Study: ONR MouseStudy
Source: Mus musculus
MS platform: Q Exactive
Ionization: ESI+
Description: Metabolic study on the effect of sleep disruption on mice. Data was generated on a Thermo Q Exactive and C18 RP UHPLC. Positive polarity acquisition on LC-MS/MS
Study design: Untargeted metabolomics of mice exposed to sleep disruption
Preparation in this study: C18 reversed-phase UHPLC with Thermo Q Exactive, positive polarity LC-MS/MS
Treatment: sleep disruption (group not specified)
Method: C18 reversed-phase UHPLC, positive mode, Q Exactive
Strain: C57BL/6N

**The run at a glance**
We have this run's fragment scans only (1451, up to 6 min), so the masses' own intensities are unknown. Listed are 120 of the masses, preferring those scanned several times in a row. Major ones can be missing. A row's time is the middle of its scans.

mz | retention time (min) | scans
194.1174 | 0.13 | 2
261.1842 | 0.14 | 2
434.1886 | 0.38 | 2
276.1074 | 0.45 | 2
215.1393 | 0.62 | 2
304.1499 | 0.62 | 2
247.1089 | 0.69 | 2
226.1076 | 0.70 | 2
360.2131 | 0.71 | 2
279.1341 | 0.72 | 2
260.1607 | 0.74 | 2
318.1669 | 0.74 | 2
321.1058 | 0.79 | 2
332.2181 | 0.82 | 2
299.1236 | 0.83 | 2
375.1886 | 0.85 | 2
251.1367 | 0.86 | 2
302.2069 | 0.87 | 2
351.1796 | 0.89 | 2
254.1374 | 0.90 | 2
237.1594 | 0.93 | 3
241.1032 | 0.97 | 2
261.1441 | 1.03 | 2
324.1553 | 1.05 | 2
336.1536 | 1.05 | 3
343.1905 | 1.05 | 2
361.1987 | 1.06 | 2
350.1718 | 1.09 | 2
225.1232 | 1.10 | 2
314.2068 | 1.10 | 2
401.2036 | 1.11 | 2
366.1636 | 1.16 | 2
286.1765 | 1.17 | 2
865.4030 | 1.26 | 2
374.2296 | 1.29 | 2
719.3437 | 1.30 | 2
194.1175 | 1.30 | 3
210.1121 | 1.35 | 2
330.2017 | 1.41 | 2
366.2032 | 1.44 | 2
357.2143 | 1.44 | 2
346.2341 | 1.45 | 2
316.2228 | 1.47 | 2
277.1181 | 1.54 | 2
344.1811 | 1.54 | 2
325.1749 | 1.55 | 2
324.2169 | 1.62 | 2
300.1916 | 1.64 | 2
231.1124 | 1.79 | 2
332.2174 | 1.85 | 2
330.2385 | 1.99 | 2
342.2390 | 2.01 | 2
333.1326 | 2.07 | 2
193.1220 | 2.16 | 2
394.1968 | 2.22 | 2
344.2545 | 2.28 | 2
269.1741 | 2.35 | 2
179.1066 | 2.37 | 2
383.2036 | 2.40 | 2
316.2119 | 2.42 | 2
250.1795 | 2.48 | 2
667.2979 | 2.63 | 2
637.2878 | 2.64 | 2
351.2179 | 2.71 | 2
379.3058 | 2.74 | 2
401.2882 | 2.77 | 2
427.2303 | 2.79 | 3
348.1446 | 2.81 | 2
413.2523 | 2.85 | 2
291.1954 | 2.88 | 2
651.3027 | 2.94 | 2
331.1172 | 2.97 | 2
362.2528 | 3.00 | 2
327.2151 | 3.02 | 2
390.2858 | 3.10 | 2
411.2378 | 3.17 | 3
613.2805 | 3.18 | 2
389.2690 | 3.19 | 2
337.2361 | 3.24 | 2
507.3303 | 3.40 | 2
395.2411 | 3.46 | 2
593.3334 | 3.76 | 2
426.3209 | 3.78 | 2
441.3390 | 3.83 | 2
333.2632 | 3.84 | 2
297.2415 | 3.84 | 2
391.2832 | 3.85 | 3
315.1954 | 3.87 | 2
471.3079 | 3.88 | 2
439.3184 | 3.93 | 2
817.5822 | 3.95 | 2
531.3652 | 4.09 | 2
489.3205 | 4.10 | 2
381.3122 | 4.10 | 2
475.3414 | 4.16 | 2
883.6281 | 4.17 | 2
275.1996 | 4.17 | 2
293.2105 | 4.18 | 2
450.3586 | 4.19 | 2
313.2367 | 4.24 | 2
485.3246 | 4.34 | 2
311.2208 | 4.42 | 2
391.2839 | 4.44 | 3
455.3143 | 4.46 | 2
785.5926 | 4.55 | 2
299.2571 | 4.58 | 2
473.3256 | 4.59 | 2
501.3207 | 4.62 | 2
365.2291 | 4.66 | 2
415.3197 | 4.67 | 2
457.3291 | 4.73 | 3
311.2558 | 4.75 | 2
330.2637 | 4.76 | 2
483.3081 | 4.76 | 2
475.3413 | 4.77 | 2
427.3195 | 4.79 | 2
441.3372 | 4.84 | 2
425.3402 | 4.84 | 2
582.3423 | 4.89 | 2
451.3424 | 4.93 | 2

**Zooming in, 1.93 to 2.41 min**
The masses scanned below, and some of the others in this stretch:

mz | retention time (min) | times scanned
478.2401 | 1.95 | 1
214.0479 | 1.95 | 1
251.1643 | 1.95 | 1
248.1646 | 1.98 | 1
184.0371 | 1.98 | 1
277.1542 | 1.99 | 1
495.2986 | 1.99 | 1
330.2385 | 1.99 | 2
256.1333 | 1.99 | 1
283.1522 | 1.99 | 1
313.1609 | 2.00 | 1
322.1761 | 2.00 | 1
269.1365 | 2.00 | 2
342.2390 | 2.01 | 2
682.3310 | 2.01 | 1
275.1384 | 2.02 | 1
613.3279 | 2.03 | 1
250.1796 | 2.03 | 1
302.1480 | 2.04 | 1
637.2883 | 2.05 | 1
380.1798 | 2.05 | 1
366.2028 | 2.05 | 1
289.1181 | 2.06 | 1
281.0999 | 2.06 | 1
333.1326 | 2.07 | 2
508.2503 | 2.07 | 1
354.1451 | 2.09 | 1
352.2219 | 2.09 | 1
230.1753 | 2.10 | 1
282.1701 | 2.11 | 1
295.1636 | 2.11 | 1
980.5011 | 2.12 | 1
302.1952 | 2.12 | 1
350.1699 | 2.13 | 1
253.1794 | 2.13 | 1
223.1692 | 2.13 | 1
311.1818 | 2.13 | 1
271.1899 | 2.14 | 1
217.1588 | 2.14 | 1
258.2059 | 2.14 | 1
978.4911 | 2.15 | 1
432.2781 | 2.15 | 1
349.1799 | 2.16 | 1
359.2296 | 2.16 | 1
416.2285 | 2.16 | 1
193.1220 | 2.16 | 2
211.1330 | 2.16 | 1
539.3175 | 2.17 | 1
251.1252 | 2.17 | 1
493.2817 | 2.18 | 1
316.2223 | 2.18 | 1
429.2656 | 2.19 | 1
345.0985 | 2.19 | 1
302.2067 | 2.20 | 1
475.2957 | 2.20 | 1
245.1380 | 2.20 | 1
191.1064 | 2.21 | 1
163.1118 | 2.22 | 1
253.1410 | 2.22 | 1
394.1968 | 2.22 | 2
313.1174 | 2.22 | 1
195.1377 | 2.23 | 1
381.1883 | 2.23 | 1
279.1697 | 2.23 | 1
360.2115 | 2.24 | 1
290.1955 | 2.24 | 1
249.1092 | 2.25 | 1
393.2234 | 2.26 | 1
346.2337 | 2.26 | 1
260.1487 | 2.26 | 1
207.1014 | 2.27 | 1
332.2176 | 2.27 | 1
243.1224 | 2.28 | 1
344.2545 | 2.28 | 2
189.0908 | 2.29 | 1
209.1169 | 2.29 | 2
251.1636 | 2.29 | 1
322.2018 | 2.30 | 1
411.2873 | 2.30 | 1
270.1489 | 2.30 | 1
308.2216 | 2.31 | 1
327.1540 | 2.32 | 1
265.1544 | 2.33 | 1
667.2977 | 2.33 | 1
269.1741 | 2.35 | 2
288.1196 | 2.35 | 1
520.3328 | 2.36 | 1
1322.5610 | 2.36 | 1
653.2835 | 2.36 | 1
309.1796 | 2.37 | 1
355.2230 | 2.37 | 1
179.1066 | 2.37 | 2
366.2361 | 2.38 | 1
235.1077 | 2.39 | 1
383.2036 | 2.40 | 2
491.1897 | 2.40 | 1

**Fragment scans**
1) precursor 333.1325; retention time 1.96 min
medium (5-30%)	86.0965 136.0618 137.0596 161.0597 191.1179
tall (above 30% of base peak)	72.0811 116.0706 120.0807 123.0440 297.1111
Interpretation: Losses from the precursor: 2 H2O to 297.1111. Small ions: 120.0807 C8H10N+, 116.0706 C5H10NO2+, 86.0965 C5H12N+, 72.0811 C4H10N+. No confident formula. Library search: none.

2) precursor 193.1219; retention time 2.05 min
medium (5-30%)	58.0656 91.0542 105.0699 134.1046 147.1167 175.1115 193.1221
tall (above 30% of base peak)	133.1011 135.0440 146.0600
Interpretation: Ion formula C12H17O2+; adduct and structure open. Estimated probability 0.99.
Fragment ions: 91.0542 = C7H7+; 105.0699 = C8H9+ (loss of C4H8O2); 135.0440 = C8H7O2+ (loss of C4H10); 147.1167 = C11H15+ (loss of CH2O2); 175.1115 = C12H15O+ (loss of H2O); 193.1221 = C12H17O2+ (precursor)

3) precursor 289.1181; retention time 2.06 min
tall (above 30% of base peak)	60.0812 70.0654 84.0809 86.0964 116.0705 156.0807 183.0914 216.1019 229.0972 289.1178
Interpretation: Likely formula C15H16N2O4 ([M+H]+, ion C15H17N2O4+). Estimated probability 0.73.
Fragment ions: 60.0812 = C3H10N+; 70.0654 = C4H8N+; 84.0809 = C5H10N+; 86.0964 = C5H12N+; 116.0705 = C5H10NO2+; 156.0807 = C11H10N+; 183.0914 = C12H11N2+; 216.1019 = C13H14NO2+ (loss of C2H3NO2); 229.0972 = C13H13N2O2+ (loss of C2H4O2); 289.1178 = C15H17N2O4+ (precursor)

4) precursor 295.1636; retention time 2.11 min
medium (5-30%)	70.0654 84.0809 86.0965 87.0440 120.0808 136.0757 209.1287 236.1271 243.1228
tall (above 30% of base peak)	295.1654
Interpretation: Small ions: 120.0808 C8H10N+, 87.0440 C4H7O2+, 86.0965 C5H12N+, 84.0809 C5H10N+, 70.0654 C4H8N+. Formula candidates: C15H23N2O4+, score 0.10. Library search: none.

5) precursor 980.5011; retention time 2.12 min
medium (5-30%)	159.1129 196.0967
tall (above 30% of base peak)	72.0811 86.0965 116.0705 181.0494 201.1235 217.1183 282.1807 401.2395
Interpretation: Small ions: 116.0705 C5H10NO2+, 86.0965 C5H12N+, 72.0811 C4H10N+. No confident formula. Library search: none.

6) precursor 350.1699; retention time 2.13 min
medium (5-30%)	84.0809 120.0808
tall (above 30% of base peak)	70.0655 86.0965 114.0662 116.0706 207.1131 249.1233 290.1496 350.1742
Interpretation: Likely formula C17H23N3O5 ([M+H]+, ion C17H24N3O5+). Estimated probability 0.77.
Fragment ions: 70.0655 = C4H8N+; 84.0809 = C5H10N+; 86.0965 = C5H12N+; 114.0662 = C4H8N3O+; 116.0706 = C5H10NO2+; 120.0808 = C8H10N+; 207.1131 = C11H15N2O2+; 249.1233 = C13H17N2O3+; 290.1496 = C15H20N3O3+ (loss of C2H4O2); 350.1742 = C17H24N3O5+ (precursor)
Candidates for C17H23N3O5 [M+H]+, with the chance of each: Ser-Phe-Pro, NC(CO)C(=O)NC(Cc1ccccc1)C(=O)N1CCCC1C(=O)O (37%); Ala-Tyr-Pro, CC(N)C(=O)NC(Cc1ccc(O)cc1)C(=O)N1CCCC1C(=O)O (8%); Phe-Ser-Pro, NC(Cc1ccccc1)C(=O)NC(CO)C(=O)N1CCCC1C(=O)O (6%); Tyr-Ala-Pro, CC(NC(=O)C(N)Cc1ccc(O)cc1)C(=O)N1CCCC1C(=O)O (5%); something else (44%)

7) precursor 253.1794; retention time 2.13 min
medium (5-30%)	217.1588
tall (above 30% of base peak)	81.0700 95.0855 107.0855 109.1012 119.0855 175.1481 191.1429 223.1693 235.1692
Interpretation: Likely formula C15H24O3 ([M+H]+, ion C15H25O3+). Estimated probability 0.88.
Fragment ions: 81.0700 = C6H9+; 95.0855 = C7H11+; 107.0855 = C8H11+; 109.1012 = C8H13+; 119.0855 = C9H11+; 175.1481 = C13H19+ (loss of C2H6O3); 191.1429 = C13H19O+ (loss of C2H6O2); 217.1588 = C15H21O+ (loss of 2 H2O); 223.1693 = C14H23O2+ (loss of CH2O); 235.1692 = C15H23O2+ (loss of H2O)

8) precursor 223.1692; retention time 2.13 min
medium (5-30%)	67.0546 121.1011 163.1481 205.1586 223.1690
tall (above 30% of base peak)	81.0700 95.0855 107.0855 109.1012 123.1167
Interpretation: Ion formula C14H23O2+; adduct and structure open. Estimated probability 1.00.
Fragment ions: 67.0546 = C5H7+; 81.0700 = C6H9+; 95.0855 = C7H11+; 107.0855 = C8H11+; 109.1012 = C8H13+; 123.1167 = C9H15+; 163.1481 = C12H19+ (loss of C2H4O2); 205.1586 = C14H21O+ (loss of H2O); 223.1690 = C14H23O2+ (precursor)

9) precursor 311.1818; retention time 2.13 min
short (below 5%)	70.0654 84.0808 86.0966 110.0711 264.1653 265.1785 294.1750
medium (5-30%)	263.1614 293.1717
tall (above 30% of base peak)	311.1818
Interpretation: Losses from the precursor: H2O to 293.1717. Small ions: 86.0966 C5H12N+, 84.0808 C5H10N+, 70.0654 C4H8N+. Formula candidates: C12H27N2O7+, score 0.19. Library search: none.

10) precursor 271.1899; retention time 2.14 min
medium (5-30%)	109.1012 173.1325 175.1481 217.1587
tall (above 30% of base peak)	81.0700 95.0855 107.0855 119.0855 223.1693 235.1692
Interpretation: Likely formula C15H26O4 ([M+H]+, ion C15H27O4+). Estimated probability 0.91.
Fragment ions: 81.0700 = C6H9+; 95.0855 = C7H11+; 107.0855 = C8H11+; 109.1012 = C8H13+; 119.0855 = C9H11+; 173.1325 = C13H17+; 175.1481 = C13H19+; 217.1587 = C15H21O+ (loss of 3 H2O); 223.1693 = C14H23O2+ (loss of CH4O2); 235.1692 = C15H23O2+ (loss of 2 H2O)
Candidates for C15H26O4 [M+H]+, with the chance of each: CC1CCC2C(C)(C)CC(C)(CO)C2(O)C1C(=O)O (5%); CC1(CO)C(O)CCC2(C)C1CCCC21OCCO1 (5%); something else (90%)

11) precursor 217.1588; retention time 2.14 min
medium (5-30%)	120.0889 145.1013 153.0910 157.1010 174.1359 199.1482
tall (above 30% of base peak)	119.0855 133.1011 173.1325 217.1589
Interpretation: Appears at about the same time as scan 7, and the two masses fit one molecule, C15H24O3, as [M+H]+ there and [M+H-2H2O]+ here. The ion is then C15H21O+.
Fragment ions: 119.0855 = C9H11+ (loss of C6H10O); 145.1013 = C11H13+ (loss of C4H8O); 157.1010 = C12H13+ (loss of C3H8O); 173.1325 = C13H17+ (loss of C2H4O); 199.1482 = C15H19+ (loss of H2O); 217.1589 = C15H21O+ (precursor)

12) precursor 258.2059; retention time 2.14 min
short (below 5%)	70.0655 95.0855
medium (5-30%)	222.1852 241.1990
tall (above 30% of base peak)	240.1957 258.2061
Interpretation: Likely formula C14H27NO3 ([M+H]+, ion C14H28NO3+). Estimated probability 0.95.
Fragment ions: 70.0655 = C4H8N+; 222.1852 = C14H24NO+ (loss of 2 H2O); 240.1957 = C14H26NO2+ (loss of H2O); 258.2061 = C14H28NO3+ (precursor)
Candidates for C14H27NO3 [M+H]+, with the chance of each: CC1NC(CCCCCCCC(=O)O)CCC1O (21%); something else (79%)

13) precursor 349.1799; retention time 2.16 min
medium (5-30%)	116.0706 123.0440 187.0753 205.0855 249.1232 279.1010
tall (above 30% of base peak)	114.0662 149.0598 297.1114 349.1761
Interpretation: Small ions: 116.0706 C5H10NO2+. No confident formula. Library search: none.

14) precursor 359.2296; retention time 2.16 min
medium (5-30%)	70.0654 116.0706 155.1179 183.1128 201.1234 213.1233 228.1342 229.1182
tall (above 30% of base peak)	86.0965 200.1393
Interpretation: Tentatively Leu-Asn-Ile, CCC(C)C(NC(=O)C(CC(N)=O)NC(=O)C(N)CC(C)C)C(=O)O or a related isomer (C16H30N4O5, [M+H]+). Estimated probability 0.51.
Fragment ions: 70.0654 = C4H8N+; 86.0965 = C5H12N+; 116.0706 = C5H10NO2+; 155.1179 = C8H15N2O+; 183.1128 = C9H15N2O2+; 200.1393 = C9H18N3O2+; 201.1234 = C9H17N2O3+; 213.1233 = C10H17N2O3+; 228.1342 = C10H18N3O3+; 229.1182 = C10H17N2O4+
Candidates for C16H30N4O5 [M+H]+, with the chance of each: Leu-Asn-Ile, CCC(C)C(NC(=O)C(CC(N)=O)NC(=O)C(N)CC(C)C)C(=O)O (17%); Ile-Asn-Ile, CCC(C)C(N)C(=O)NC(CC(N)=O)C(=O)NC(C(=O)O)C(C)CC (12%); Ile-Asn-Leu, CCC(C)C(N)C(=O)NC(CC(N)=O)C(=O)NC(CC(C)C)C(=O)O (7%); Leu-Asn-Leu, CC(C)CC(N)C(=O)NC(CC(N)=O)C(=O)NC(CC(C)C)C(=O)O (6%); something else (58%)

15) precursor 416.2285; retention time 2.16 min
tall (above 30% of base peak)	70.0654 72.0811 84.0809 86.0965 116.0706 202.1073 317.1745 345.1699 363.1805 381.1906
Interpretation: Ion formula C20H34NO8+; adduct and structure open. Estimated probability 0.99.
Fragment ions: 202.1073 = C9H16NO4+; 317.1745 = C19H25O4+; 345.1699 = C20H25O5+; 363.1805 = C20H27O6+ (loss of 2 H2O + NH3); 381.1906 = C20H29O7+ (loss of H2O + NH3)

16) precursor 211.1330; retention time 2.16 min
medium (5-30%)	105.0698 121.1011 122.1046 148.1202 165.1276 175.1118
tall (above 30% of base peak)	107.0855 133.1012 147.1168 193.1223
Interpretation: A weak lead: FA 12:3;O, C12H18O3, [M+H]+. Estimated probability 0.52.
Fragment ions: 105.0698 = C8H9+; 107.0855 = C8H11+; 147.1168 = C11H15+ (loss of CH2O2 + H2O); 165.1276 = C11H17O+ (loss of CH2O2); 175.1118 = C12H15O+ (loss of 2 H2O); 193.1223 = C12H17O2+ (loss of H2O)

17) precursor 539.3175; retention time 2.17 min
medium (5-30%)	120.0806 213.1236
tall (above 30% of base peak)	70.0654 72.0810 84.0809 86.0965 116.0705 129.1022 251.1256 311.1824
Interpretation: Small ions: 120.0806 C8H10N+, 116.0705 C5H10NO2+, 86.0965 C5H12N+, 84.0809 C5H10N+, 72.0810 C4H10N+, 70.0654 C4H8N+. No confident formula. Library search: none.

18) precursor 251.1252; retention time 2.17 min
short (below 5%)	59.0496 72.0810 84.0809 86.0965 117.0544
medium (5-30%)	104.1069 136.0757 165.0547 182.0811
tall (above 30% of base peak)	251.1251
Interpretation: Small ions: 117.0544 C5H9O3+, 104.1069 C5H14NO+, 86.0965 C5H12N+, 84.0809 C5H10N+, 72.0810 C4H10N+, 59.0496 C3H7O+. No confident formula. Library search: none.

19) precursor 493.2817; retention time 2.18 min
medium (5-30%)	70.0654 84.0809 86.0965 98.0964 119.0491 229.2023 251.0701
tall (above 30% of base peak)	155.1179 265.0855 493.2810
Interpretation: Tentatively O=C1C2c3cc(ccc3OC2c2ccc(O)cc2)C2CC(O)=NCCCN1CCCCNCCCN2 or a related isomer (C28H36N4O4, [M+H]+). Estimated probability 0.51.
Fragment ions: 70.0654 = C4H8N+; 84.0809 = C5H10N+; 86.0965 = C5H12N+; 98.0964 = C6H12N+; 119.0491 = C8H7O+; 155.1179 = C8H15N2O+; 229.2023 = C11H25N4O+; 251.0701 = C16H11O3+; 265.0855 = C17H13O3+; 493.2810 = C28H37N4O4+ (precursor)
Candidates for C28H36N4O4 [M+H]+, with the chance of each: O=C1C2c3cc(ccc3OC2c2ccc(O)cc2)C2CC(O)=NCCCN1CCCCNCCCN2 (35%); O=C1CC2NCCCNCCCCN(CCCN1)C(=O)C=Cc1ccc(O)c(c1)Oc1ccc2cc1 (12%); O=C1CC2NCCCNCCCCN(CCCN1)C(=O)C1c3c(cccc32)OC1c1ccc(O)cc1 (11%); O=C1CC2NCCCCNCCCN(CCCN1)C(=O)C1c3cc2ccc3OC1c1ccc(O)cc1 (6%); something else (36%)

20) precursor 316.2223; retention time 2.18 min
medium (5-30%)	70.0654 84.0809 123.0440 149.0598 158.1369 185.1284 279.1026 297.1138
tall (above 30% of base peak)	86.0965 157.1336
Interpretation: Likely formula C15H29N3O4 ([M+H]+, ion C15H30N3O4+). Estimated probability 0.96.
Fragment ions: 70.0654 = C4H8N+; 84.0809 = C5H10N+; 86.0965 = C5H12N+; 123.0440 = C7H7O2+; 149.0598 = C9H9O2+; 157.1336 = C8H17N2O+; 185.1284 = C9H17N2O2+
Candidates for C15H29N3O4 [M+H]+, with the chance of each: Ala-Ile-Ile, CCC(C)C(NC(=O)C(NC(=O)C(C)N)C(C)CC)C(=O)O (8%); Ala-Ile-Leu, CCC(C)C(NC(=O)C(C)N)C(=O)NC(CC(C)C)C(=O)O (6%); Ala-Leu-Ile, CCC(C)C(NC(=O)C(CC(C)C)NC(=O)C(C)N)C(=O)O (5%); Ala-Leu-Leu, CC(C)CC(NC(=O)C(CC(C)C)NC(=O)C(C)N)C(=O)O (3%); something else (78%)

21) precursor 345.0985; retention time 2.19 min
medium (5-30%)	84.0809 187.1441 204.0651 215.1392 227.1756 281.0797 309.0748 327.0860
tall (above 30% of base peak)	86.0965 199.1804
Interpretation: Small ions: 86.0965 C5H12N+, 84.0809 C5H10N+. No confident formula. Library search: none.

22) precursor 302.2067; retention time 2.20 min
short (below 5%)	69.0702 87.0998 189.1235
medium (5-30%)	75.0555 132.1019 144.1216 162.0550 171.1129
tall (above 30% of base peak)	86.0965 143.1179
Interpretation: Likely formula C14H27N3O4 ([M+H]+, ion C14H28N3O4+). Estimated probability 0.99.
Fragment ions: 75.0555 = C2H7N2O+; 86.0965 = C5H12N+; 132.1019 = C6H14NO2+; 143.1179 = C7H15N2O+; 162.0550 = C9H8NO2+; 171.1129 = C8H15N2O2+
Candidates for C14H27N3O4 [M+H]+, with the chance of each: Gly-Ile-Ile, CCC(C)C(NC(=O)C(NC(=O)CN)C(C)CC)C(=O)O (17%); Gly-Leu-Ile, CCC(C)C(NC(=O)C(CC(C)C)NC(=O)CN)C(=O)O (5%); Gly-Ile-Leu, CCC(C)C(NC(=O)CN)C(=O)NC(CC(C)C)C(=O)O (4%); something else (74%)

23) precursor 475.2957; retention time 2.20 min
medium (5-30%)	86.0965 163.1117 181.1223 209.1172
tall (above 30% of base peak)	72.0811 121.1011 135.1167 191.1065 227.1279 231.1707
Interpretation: Small ions: 135.1167 C10H15+, 86.0965 C5H12N+, 72.0811 C4H10N+. No confident formula. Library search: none.

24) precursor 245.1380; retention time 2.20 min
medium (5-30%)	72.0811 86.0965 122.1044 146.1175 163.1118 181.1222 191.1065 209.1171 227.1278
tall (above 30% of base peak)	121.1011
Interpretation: Losses from the precursor: H2O to 227.1278, 3 H2O to 191.1065, CH2O2 + H2O to 181.1222. Small ions: 86.0965 C5H12N+, 72.0811 C4H10N+. No confident formula. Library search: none.

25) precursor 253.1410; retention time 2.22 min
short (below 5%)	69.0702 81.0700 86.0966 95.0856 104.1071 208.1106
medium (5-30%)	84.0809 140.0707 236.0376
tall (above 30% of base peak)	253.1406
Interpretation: Small ions: 104.1071 C5H14NO+, 95.0856 C7H11+, 86.0966 C5H12N+, 84.0809 C5H10N+, 81.0700 C6H9+, 69.0702 C5H9+. No confident formula. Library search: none.

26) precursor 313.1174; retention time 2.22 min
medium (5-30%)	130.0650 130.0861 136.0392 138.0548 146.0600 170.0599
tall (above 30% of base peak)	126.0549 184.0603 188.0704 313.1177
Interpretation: Tentatively Calipyridone C, Cc1cc(O)cc(=O)n1C(Cc1c[nH]c2ccccc12)C(=O)O (C17H16N2O4, [M+H]+). Estimated probability 0.51.
Fragment ions: 126.0549 = C6H8NO2+; 130.0650 = C9H8N+; 136.0392 = C7H6NO2+; 138.0548 = C7H8NO2+; 146.0600 = C9H8NO+; 170.0599 = C11H8NO+; 184.0603 = C8H10NO4+; 188.0704 = C11H10NO2+; 313.1177 = C17H17N2O4+ (precursor)
Candidates for C17H16N2O4 [M+H]+, with the chance of each: Calipyridone C, Cc1cc(O)cc(=O)n1C(Cc1c[nH]c2ccccc12)C(=O)O (51%); 2-(2,6-dihydroxyanilino)-3-(1H-indol-3-yl)propanoic acid, O=C(O)C(Cc1c[nH]c2ccccc12)Nc1c(O)cccc1O (3%); something else (46%)

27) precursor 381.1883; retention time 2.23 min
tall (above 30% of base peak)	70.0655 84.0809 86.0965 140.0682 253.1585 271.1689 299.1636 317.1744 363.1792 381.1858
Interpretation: Losses from the precursor: H2O to 363.1792. Small ions: 86.0965 C5H12N+, 84.0809 C5H10N+, 70.0655 C4H8N+. No confident formula. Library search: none.

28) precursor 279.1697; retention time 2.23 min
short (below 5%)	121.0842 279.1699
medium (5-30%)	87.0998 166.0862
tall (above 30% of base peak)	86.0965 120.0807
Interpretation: Tentatively H-Leu-Phe-OH, CC(C)CC(N)C(=O)NC(Cc1ccccc1)C(=O)O or a related isomer (C15H22N2O3, [M+H]+). Estimated probability 0.53.
Fragment ions: 86.0965 = C5H12N+; 120.0807 = C8H10N+; 166.0862 = C9H12NO2+; 279.1699 = C15H23N2O3+ (precursor)

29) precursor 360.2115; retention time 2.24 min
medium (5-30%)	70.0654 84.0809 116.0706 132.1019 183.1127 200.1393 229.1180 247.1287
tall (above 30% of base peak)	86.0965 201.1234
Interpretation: Likely formula C16H29N3O6 ([M+H]+, ion C16H30N3O6+). Estimated probability 0.97.
Fragment ions: 70.0654 = C4H8N+; 84.0809 = C5H10N+; 86.0965 = C5H12N+; 116.0706 = C5H10NO2+; 132.1019 = C6H14NO2+; 183.1127 = C9H15N2O2+; 200.1393 = C9H18N3O2+; 201.1234 = C9H17N2O3+; 229.1180 = C10H17N2O4+; 247.1287 = C10H19N2O5+
Candidates for C16H29N3O6 [M+H]+, with the chance of each: Ile-Asp-Ile, CCC(C)C(N)C(=O)NC(CC(=O)O)C(=O)NC(C(=O)O)C(C)CC (13%); Leu-Asp-Ile, CCC(C)C(NC(=O)C(CC(=O)O)NC(=O)C(N)CC(C)C)C(=O)O (8%); Ile-Asp-Leu, CCC(C)C(N)C(=O)NC(CC(=O)O)C(=O)NC(CC(C)C)C(=O)O (6%); Leu-Asp-Leu, CC(C)CC(N)C(=O)NC(CC(=O)O)C(=O)NC(CC(C)C)C(=O)O (6%); something else (67%)

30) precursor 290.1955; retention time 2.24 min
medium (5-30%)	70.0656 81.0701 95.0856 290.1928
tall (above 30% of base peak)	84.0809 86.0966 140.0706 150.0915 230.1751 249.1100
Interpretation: Tentative composition C14H28NO5+. This ion alone may not settle the call. Estimated probability 0.64.
Fragment ions: 70.0656 = C4H8N+; 81.0701 = C6H9+; 84.0809 = C5H10N+; 86.0966 = C5H12N+; 95.0856 = C7H11+; 140.0706 = C7H10NO2+; 150.0915 = C9H12NO+; 230.1751 = C12H24NO3+ (loss of C2H4O2); 290.1928 = C14H28NO5+ (precursor)

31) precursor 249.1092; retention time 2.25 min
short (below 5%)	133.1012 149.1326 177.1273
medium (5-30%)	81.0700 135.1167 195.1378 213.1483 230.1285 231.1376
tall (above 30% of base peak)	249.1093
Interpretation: Small ions: 149.1326 C11H17+, 135.1167 C10H15+, 81.0700 C6H9+. No confident formula. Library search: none.

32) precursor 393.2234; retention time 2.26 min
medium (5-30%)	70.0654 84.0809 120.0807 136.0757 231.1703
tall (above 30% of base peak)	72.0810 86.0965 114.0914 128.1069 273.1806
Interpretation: Likely formula C17H32N2O8 ([M+H]+, ion C17H33N2O8+). Estimated probability 0.84.
Fragment ions: 70.0654 = C4H8N+; 72.0810 = C4H10N+; 84.0809 = C5H10N+; 86.0965 = C5H12N+; 114.0914 = C6H12NO+; 120.0807 = C8H10N+; 128.1069 = C7H14NO+; 136.0757 = C8H10NO+; 231.1703 = C11H23N2O3+; 273.1806 = C13H25N2O4+

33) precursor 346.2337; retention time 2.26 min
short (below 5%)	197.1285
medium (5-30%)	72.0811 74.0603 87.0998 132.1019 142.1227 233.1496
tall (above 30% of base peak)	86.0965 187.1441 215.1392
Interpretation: Likely formula C16H31N3O5 ([M+H]+, ion C16H32N3O5+). Estimated probability 0.96. Class: Polypeptides.
Fragment ions: 72.0811 = C4H10N+; 74.0603 = C3H8NO+; 86.0965 = C5H12N+; 132.1019 = C6H14NO2+; 142.1227 = C8H16NO+; 187.1441 = C9H19N2O2+; 197.1285 = C10H17N2O2+; 215.1392 = C10H19N2O3+; 233.1496 = C10H21N2O4+
Candidates for C16H31N3O5 [M+H]+, with the chance of each: Thr-Ile-Ile, CCC(C)C(NC(=O)C(NC(=O)C(N)C(C)O)C(C)CC)C(=O)O (13%); Thr-Ile-Leu, CCC(C)C(NC(=O)C(N)C(C)O)C(=O)NC(CC(C)C)C(=O)O (7%); Thr-Leu-Ile, CCC(C)C(NC(=O)C(CC(C)C)NC(=O)C(N)C(C)O)C(=O)O (5%); something else (75%)

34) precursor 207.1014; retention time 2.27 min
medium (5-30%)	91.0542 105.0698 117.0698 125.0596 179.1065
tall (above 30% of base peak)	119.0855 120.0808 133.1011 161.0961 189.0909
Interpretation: Losses from the precursor: H2O to 189.0909, CO to 179.1065, CH2O2 to 161.0961. Small ions: 119.0855 C9H11+, 117.0698 C9H9+, 105.0698 C8H9+, 91.0542 C7H7+. No confident formula. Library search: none.

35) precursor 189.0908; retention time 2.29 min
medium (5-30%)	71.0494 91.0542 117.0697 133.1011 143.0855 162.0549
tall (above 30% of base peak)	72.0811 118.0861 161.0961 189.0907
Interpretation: Losses from the precursor: CO to 161.0961, CH2O2 to 143.0855. Small ions: 143.0855 C11H11+, 117.0697 C9H9+, 91.0542 C7H7+, 72.0811 C4H10N+, 71.0494 C4H7O+. No confident formula. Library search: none.

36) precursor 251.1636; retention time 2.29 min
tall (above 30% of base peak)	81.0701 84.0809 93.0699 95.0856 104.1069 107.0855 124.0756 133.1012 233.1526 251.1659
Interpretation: Losses from the precursor: H2O to 233.1526. Small ions: 107.0855 C8H11+, 104.1069 C5H14NO+, 95.0856 C7H11+, 93.0699 C7H9+, 84.0809 C5H10N+, 81.0701 C6H9+. No confident formula. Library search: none.

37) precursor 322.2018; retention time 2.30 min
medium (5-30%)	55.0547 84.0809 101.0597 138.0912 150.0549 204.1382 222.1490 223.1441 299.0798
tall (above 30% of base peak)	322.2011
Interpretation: Tentative composition C18H28NO4+. This scan alone may not settle the call. Estimated probability 0.74.
Fragment ions: 55.0547 = C4H7+; 84.0809 = C5H10N+; 101.0597 = C5H9O2+; 138.0912 = C8H12NO+; 150.0549 = C8H8NO2+; 204.1382 = C13H18NO+; 222.1490 = C13H20NO2+; 322.2011 = C18H28NO4+ (precursor)

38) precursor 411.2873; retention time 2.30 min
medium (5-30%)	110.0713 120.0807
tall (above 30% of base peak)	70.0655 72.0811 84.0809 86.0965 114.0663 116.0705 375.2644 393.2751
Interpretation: Tentative composition C22H39N2O5+. Estimated probability 0.50.
Fragment ions: 70.0655 = C4H8N+; 72.0811 = C4H10N+; 84.0809 = C5H10N+; 86.0965 = C5H12N+; 116.0705 = C5H10NO2+; 120.0807 = C8H10N+; 375.2644 = C22H35N2O3+ (loss of 2 H2O); 393.2751 = C22H37N2O4+ (loss of H2O)

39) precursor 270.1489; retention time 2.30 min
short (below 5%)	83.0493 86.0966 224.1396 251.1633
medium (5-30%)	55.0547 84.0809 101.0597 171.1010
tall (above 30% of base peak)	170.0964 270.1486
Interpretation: Tentative composition C17H20NO2+. This scan alone may not settle the call. Estimated probability 0.79.
Fragment ions: 55.0547 = C4H7+; 83.0493 = C5H7O+; 84.0809 = C5H10N+; 86.0966 = C5H12N+; 101.0597 = C5H9O2+; 170.0964 = C12H12N+; 270.1486 = C17H20NO2+ (precursor)

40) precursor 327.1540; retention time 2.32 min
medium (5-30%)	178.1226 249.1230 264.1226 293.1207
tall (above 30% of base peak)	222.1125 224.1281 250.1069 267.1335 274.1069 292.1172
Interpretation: Tentative composition C15H23N2O6+. Estimated probability 0.52.
Fragment ions: 178.1226 = C11H16NO+; 222.1125 = C12H16NO3+; 224.1281 = C12H18NO3+; 249.1230 = C13H17N2O3+ (loss of C2H6O3); 250.1069 = C13H16NO4+ (loss of C2H7NO2); 264.1226 = C14H18NO4+ (loss of CH5NO2); 267.1335 = C13H19N2O4+ (loss of C2H4O2); 274.1069 = C15H16NO4+ (loss of 2 H2O + NH3); 292.1172 = C15H18NO5+ (loss of H2O + NH3)

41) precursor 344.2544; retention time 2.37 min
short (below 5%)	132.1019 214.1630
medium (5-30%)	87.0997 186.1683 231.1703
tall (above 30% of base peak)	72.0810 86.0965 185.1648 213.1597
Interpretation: Likely formula C17H33N3O4 ([M+H]+, ion C17H34N3O4+). Estimated probability 0.99.
Fragment ions: 72.0810 = C4H10N+; 86.0965 = C5H12N+; 185.1648 = C10H21N2O+; 213.1597 = C11H21N2O2+; 231.1703 = C11H23N2O3+
Candidates for C17H33N3O4 [M+H]+, with the chance of each: Val-Ile-Ile, CCC(C)C(NC(=O)C(NC(=O)C(N)C(C)C)C(C)CC)C(=O)O (6%); Val-Ile-Leu, CCC(C)C(NC(=O)C(N)C(C)C)C(=O)NC(CC(C)C)C(=O)O (4%); Val-Leu-Ile, CCC(C)C(NC(=O)C(CC(C)C)NC(=O)C(N)C(C)C)C(=O)O (3%); something else (87%)

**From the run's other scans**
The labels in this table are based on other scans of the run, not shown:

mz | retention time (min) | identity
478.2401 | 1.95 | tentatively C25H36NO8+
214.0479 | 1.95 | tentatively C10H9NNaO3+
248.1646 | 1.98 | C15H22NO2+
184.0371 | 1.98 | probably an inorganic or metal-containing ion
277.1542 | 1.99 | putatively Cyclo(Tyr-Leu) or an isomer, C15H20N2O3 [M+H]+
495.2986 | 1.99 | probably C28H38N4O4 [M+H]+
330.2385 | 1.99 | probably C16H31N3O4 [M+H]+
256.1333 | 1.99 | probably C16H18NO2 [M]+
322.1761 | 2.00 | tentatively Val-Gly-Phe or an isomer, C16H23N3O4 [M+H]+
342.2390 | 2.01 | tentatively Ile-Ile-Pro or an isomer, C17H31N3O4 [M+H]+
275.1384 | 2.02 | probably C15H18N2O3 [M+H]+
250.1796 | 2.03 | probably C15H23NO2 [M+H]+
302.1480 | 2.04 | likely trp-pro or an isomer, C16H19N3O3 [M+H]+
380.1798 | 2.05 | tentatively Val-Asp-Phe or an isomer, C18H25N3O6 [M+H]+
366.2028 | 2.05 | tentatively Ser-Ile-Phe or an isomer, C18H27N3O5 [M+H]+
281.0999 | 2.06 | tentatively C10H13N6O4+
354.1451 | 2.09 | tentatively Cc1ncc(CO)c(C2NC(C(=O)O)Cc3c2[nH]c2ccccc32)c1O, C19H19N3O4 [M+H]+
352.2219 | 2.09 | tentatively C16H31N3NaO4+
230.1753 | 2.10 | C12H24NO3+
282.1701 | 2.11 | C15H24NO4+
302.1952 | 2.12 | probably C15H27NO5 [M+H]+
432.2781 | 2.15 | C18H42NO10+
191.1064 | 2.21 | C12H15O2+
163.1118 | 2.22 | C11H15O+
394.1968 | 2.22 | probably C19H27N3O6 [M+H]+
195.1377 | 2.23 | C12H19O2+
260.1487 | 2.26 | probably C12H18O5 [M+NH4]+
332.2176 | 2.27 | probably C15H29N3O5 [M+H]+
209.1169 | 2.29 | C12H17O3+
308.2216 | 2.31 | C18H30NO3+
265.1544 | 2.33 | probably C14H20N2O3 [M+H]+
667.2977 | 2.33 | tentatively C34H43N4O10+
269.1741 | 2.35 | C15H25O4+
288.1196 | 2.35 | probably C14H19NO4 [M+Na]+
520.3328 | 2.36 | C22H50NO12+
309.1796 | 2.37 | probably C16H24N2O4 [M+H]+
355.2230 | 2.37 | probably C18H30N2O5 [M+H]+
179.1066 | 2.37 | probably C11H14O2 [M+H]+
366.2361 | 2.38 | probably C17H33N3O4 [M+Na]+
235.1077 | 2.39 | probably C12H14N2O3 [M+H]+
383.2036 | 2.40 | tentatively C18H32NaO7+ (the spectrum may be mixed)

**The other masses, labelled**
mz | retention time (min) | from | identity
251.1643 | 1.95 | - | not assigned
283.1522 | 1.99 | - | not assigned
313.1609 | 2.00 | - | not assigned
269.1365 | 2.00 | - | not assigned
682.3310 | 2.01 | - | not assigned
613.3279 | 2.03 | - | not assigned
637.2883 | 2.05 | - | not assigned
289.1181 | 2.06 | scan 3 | probably C15H16N2O4 [M+H]+
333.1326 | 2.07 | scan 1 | not assigned
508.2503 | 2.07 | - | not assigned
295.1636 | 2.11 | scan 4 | not assigned
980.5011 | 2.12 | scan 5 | not assigned
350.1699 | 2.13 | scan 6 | probably C17H23N3O5 [M+H]+
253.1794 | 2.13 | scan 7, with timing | probably [M+H-H2O]+ of the molecule that gives 271.1899 (C15H26O4)
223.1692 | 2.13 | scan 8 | C14H23O2+
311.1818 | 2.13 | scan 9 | not assigned
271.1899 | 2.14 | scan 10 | probably C15H26O4 [M+H]+
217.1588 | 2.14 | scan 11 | C15H21O+
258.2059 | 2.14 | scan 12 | probably C14H27NO3 [M+H]+
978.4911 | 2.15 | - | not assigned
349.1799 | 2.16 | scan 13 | not assigned
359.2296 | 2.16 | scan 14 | tentatively Leu-Asn-Ile or an isomer, C16H30N4O5 [M+H]+
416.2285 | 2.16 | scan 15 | C20H34NO8+
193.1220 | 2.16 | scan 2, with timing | probably [M+H-H2O]+ of the molecule that gives 211.1330 (tentatively FA 12:3;O)
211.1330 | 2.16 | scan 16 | tentatively FA 12:3;O, C12H18O3 [M+H]+
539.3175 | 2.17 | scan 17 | not assigned
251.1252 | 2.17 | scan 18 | not assigned
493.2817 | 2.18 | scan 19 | tentatively O=C1C2c3cc(ccc3OC2c2ccc(O)cc2)C2CC(O)=NCCCN1CCCCNCCCN2 or an isomer, C28H36N4O4 [M+H]+
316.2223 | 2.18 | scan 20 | probably C15H29N3O4 [M+H]+
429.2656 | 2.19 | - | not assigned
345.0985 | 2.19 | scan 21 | not assigned
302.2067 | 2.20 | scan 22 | probably C14H27N3O4 [M+H]+
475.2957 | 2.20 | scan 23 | not assigned
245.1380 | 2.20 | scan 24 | not assigned
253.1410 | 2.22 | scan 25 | not assigned
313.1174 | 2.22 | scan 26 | tentatively Calipyridone C, C17H16N2O4 [M+H]+
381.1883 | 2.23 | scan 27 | not assigned
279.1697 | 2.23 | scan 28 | tentatively H-Leu-Phe-OH or an isomer, C15H22N2O3 [M+H]+
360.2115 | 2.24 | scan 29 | probably C16H29N3O6 [M+H]+
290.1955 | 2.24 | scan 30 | tentatively C14H28NO5+
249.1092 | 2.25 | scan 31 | not assigned
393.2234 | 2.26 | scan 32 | probably C17H32N2O8 [M+H]+
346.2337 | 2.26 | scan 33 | probably C16H31N3O5 [M+H]+
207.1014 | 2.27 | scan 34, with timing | probably [M+H-2H2O]+ of the molecule that gives 260.1487 (C12H18O5)
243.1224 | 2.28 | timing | probably [M+H]+ of the molecule that gives 260.1487 (C12H18O5)
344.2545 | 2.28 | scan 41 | probably C17H33N3O4 [M+H]+
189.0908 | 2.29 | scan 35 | not assigned
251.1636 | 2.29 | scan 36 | not assigned
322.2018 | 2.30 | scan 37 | tentatively C18H28NO4+
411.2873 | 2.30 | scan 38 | tentatively C22H39N2O5+
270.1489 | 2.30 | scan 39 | tentatively C17H20NO2+
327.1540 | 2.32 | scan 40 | tentatively C15H23N2O6+
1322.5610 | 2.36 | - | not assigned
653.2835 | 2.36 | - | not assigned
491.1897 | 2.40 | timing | probably [2M+Na]+ of the molecule that gives 235.1077 (C12H14N2O3)

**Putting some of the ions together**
- At 2.14 min, 2 masses probably come from one molecule, C15H26O4: 271.1899 [M+H]+ and 253.1794 [M+H-H2O]+.
- At 2.16 min, 2 masses probably come from one molecule, tentatively FA 12:3;O (C12H18O3): 211.1330 [M+H]+ and 193.1220 [M+H-H2O]+.
- At 2.26 min, 3 masses probably come from one molecule, C12H18O5: 260.1487 [M+NH4]+, 243.1224 [M+H]+ and 207.1014 [M+H-2H2O]+.
- At 2.39 min, 2 masses probably come from one molecule, C12H14N2O3: 235.1077 [M+H]+ and 491.1897 [2M+Na]+.